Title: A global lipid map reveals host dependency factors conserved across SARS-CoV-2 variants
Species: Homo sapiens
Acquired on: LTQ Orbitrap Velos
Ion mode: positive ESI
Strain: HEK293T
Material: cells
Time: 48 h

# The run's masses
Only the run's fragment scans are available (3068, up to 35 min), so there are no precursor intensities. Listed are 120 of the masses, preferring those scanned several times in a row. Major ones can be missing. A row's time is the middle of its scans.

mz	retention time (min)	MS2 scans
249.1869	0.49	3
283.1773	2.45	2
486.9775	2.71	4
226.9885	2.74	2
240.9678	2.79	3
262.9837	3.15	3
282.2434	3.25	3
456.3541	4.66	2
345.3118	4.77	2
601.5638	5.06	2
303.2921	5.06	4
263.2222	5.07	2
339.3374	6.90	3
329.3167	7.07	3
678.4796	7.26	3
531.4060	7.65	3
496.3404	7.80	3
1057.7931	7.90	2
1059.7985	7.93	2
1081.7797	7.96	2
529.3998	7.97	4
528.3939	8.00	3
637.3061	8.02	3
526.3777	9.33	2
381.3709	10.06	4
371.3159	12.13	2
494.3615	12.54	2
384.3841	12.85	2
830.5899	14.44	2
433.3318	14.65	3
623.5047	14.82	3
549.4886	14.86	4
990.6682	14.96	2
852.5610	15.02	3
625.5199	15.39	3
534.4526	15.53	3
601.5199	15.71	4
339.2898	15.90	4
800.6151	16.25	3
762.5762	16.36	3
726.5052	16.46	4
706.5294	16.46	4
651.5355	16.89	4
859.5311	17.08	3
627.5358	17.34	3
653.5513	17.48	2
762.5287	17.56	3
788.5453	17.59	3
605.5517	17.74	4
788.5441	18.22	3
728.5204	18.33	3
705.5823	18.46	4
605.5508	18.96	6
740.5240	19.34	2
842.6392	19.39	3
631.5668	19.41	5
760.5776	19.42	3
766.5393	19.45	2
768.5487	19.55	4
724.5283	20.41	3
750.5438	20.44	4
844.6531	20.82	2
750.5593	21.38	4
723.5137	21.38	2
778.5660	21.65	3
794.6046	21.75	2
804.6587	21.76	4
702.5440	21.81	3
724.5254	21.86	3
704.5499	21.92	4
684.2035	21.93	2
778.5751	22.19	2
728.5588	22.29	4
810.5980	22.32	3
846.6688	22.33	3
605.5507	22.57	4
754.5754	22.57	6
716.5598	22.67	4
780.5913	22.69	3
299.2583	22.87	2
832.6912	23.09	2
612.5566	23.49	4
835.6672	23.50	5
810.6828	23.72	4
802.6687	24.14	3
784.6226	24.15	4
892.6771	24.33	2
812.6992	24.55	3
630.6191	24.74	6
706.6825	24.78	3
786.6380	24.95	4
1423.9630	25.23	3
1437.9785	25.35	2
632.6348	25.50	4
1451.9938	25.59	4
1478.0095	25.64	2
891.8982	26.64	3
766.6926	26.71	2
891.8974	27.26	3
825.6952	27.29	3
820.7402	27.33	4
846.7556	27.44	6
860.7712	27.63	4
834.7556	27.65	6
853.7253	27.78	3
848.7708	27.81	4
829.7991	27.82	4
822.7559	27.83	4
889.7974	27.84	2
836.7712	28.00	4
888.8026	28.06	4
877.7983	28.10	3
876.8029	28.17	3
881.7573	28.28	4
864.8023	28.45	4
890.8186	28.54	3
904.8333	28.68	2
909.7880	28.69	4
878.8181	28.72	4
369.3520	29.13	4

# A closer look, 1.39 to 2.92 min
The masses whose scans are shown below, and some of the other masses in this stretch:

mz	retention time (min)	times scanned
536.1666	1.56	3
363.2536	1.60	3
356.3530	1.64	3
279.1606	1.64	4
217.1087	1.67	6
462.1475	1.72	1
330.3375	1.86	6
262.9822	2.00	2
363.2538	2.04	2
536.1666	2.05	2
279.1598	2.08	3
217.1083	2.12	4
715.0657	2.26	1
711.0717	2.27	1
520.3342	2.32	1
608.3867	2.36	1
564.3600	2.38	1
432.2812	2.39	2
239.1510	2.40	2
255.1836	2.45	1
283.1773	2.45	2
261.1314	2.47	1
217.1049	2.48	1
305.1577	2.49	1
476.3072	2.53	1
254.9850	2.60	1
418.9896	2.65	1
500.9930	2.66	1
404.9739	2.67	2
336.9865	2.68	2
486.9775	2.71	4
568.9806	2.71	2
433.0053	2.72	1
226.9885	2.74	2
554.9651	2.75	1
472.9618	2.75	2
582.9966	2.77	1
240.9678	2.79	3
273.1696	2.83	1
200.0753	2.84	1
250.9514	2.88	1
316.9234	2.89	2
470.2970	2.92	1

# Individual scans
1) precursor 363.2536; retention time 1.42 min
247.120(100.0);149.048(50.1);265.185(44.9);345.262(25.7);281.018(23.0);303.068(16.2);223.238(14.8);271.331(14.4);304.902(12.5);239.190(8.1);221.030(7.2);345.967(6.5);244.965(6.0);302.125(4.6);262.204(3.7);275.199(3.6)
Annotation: Ion formula C22H35O4+; adduct and structure open. A better scan would help confirm this. Much of the strong signal is not assigned to this ion.

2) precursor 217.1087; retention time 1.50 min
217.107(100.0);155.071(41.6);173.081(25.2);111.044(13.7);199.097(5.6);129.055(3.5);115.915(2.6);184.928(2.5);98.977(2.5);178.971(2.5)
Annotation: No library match. No formula scored well. Losses from the precursor: H2O to 199.097. By mass alone: 173.081 C8H13O4+, 155.071 C8H11O3+, 129.055 C6H9O3+, 111.044 C6H7O2+.

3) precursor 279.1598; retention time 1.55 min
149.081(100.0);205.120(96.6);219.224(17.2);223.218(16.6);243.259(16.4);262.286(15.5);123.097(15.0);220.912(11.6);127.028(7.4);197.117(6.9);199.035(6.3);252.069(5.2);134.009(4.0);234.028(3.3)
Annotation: Best ion formula, uncertain: C16H23O4+. A better scan would help confirm this.

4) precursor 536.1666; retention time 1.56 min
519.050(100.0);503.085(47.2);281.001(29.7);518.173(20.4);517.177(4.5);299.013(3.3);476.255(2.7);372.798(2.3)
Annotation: Likely siloxane background ion. A better scan would help confirm this. Estimated probability 0.93.

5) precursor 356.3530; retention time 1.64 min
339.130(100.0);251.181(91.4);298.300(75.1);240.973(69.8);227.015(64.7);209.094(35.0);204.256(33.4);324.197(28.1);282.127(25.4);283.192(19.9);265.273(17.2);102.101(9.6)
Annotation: Best ion formula, uncertain: C22H46NO2+. Much of the strong signal is not assigned to this ion.

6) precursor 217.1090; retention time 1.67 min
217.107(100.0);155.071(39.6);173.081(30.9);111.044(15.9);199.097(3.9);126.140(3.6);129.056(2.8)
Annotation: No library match. No formula scored well. By mass alone: 173.081 C8H13O4+, 155.071 C8H11O3+, 111.044 C6H7O2+.

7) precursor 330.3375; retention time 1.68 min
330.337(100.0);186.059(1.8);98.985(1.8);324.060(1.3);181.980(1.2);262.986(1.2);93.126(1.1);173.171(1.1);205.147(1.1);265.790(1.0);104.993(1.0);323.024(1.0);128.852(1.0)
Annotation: Best ion formula, uncertain: C20H44NO2+. A better scan would help confirm this.

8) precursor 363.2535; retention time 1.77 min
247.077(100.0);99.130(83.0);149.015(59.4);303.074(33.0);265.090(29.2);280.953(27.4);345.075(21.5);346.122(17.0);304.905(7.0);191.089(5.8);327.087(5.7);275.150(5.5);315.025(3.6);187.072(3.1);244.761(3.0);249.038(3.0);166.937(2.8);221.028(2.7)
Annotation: Ion formula C22H35O4+; adduct and structure open. A better scan would help confirm this. Much of the strong signal is not assigned to this ion.

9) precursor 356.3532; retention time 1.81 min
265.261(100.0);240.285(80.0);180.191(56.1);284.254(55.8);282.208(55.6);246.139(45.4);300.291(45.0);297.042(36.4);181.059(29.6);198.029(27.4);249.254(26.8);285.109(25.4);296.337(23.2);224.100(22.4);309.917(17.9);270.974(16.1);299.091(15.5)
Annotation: Best ion formula, uncertain: C22H46NO2+. Much of the strong signal is not assigned to this ion.

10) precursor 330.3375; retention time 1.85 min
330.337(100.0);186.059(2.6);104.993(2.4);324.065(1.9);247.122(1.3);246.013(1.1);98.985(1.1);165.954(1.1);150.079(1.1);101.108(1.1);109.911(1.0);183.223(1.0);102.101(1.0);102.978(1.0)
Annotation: Ion formula C20H44NO2+; adduct and structure open. A better scan would help confirm this.

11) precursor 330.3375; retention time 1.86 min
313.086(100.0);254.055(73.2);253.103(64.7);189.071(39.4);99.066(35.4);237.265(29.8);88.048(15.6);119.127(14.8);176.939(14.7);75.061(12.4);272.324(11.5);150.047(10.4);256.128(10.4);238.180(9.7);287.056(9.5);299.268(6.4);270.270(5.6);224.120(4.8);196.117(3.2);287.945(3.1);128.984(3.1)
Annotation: Best ion formula, uncertain: C20H44NO2+. A better scan would help confirm this. Much of the strong signal is not assigned to this ion.

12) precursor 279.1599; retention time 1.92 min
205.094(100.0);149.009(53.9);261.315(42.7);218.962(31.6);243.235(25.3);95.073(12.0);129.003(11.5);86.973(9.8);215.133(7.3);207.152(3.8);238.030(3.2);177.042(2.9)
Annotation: Best ion formula, uncertain: C16H23O4+. A better scan would help confirm this. Much of the strong signal is not assigned to this ion.

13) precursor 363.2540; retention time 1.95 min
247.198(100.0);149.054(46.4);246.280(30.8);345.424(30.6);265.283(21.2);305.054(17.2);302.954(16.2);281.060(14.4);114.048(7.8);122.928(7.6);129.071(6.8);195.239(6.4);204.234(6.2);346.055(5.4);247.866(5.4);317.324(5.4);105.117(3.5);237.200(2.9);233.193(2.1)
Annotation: Best ion formula, uncertain: C22H35O4+. A better scan would help confirm this. Much of the strong signal is not assigned to this ion.

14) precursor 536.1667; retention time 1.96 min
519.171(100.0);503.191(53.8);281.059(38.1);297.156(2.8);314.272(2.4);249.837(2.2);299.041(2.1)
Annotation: Likely siloxane background ion. A better scan would help confirm this. Estimated probability 0.93.

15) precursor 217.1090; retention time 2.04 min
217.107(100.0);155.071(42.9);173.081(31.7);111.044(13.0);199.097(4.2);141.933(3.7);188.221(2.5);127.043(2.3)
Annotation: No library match. No formula scored well. By mass alone: 155.071 C8H11O3+, 111.044 C6H7O2+.

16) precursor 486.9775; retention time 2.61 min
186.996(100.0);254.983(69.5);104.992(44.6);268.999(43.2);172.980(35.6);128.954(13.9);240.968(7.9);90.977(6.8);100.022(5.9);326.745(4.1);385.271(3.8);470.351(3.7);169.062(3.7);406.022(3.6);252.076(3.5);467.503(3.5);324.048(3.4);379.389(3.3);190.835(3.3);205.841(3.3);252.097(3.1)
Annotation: Likely salt cluster ion: C10H12O10F3Na6+. Estimated probability 0.77.

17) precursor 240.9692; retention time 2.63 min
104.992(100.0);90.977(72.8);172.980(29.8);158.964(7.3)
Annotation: Likely salt cluster ion: C4H5O6Na4+. Estimated probability 0.97.

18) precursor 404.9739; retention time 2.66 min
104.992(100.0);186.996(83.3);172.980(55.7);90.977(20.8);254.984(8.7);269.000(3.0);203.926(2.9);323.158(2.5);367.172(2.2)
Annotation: Likely salt cluster ion: C8H9O8F3Na5+. Estimated probability 0.94.

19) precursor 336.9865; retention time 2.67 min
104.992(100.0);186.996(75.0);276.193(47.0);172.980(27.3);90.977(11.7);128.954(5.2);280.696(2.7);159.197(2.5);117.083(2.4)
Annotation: Likely inorganic or metal-containing ion. A better scan would help confirm this. Estimated probability 0.78.

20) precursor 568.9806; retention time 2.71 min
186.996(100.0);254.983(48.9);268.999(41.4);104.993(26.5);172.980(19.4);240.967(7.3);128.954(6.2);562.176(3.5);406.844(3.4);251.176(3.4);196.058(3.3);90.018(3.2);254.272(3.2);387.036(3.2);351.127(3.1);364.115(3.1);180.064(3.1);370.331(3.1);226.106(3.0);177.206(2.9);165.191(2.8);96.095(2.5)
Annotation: Likely salt cluster ion: C12H15O12F3Na7+. Estimated probability 0.68.

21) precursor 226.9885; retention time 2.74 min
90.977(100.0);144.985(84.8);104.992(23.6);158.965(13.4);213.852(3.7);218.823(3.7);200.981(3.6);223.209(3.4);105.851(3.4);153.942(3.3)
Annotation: Likely inorganic or metal-containing ion. Estimated probability 0.80.

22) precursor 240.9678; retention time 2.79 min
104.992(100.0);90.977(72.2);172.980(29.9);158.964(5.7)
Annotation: Likely salt cluster ion: C4H5O6Na4+. Estimated probability 0.97.

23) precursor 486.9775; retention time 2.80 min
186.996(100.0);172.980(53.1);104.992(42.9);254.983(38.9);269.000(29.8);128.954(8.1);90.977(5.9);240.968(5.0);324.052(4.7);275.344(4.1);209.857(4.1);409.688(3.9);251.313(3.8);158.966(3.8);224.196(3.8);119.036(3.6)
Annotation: Likely salt cluster ion: C10H12O10F3Na6+. Estimated probability 0.77.

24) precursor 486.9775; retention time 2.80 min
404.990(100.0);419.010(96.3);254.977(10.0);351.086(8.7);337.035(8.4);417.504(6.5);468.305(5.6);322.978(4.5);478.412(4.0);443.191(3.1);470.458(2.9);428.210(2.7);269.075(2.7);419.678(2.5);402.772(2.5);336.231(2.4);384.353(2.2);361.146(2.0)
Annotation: Likely salt cluster ion: C10H12O10F3Na6+. A better scan would help confirm this. Estimated probability 0.76.

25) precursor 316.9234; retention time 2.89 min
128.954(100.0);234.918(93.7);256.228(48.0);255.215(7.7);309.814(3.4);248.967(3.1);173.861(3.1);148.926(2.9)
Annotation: Likely inorganic or metal-containing ion. Estimated probability 0.80.

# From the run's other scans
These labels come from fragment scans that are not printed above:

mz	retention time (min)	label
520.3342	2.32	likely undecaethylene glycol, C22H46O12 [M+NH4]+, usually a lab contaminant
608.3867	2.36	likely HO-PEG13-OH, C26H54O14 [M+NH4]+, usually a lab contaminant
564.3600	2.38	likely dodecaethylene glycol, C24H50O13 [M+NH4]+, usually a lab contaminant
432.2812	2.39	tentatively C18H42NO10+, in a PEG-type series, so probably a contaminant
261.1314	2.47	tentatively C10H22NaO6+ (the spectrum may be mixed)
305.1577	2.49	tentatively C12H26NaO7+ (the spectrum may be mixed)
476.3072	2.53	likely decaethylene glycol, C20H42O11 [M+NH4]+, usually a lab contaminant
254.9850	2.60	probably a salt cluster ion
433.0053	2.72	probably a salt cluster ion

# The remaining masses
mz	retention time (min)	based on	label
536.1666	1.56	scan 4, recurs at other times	probably a siloxane background ion (perhaps background, or a peak's tail)
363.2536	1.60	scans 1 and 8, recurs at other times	probably C22H35O4+ (the spectrum may be mixed) (perhaps background, or a peak's tail)
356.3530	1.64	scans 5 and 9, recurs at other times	tentatively C22H46NO2+ (the spectrum may be mixed) (perhaps background, or a peak's tail)
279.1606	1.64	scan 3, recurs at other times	tentatively C16H23O4+ (perhaps background, or a peak's tail)
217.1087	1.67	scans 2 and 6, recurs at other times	unassigned (perhaps background, or a peak's tail)
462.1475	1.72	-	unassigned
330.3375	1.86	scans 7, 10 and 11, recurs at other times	tentatively C20H44NO2+ (perhaps background, or a peak's tail)
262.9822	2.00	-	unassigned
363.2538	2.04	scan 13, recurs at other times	tentatively C22H35O4+ (the spectrum may be mixed) (perhaps background, or a peak's tail)
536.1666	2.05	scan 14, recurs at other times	probably a siloxane background ion (perhaps background, or a peak's tail)
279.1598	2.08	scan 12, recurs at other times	tentatively C16H23O4+ (the spectrum may be mixed) (perhaps background, or a peak's tail)
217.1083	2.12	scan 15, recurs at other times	unassigned (perhaps background, or a peak's tail)
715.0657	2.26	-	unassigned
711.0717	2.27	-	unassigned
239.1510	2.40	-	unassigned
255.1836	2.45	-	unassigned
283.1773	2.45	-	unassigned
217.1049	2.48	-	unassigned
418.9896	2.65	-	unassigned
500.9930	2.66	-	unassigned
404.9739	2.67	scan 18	probably a salt cluster ion
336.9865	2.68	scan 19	probably an inorganic or metal-containing ion
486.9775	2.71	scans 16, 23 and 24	probably a salt cluster ion
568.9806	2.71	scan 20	probably a salt cluster ion
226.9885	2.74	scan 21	probably an inorganic or metal-containing ion
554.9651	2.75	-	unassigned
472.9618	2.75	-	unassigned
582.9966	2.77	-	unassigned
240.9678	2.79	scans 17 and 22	probably a salt cluster ion
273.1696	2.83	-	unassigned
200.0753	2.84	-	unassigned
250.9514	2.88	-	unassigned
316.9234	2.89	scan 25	probably an inorganic or metal-containing ion
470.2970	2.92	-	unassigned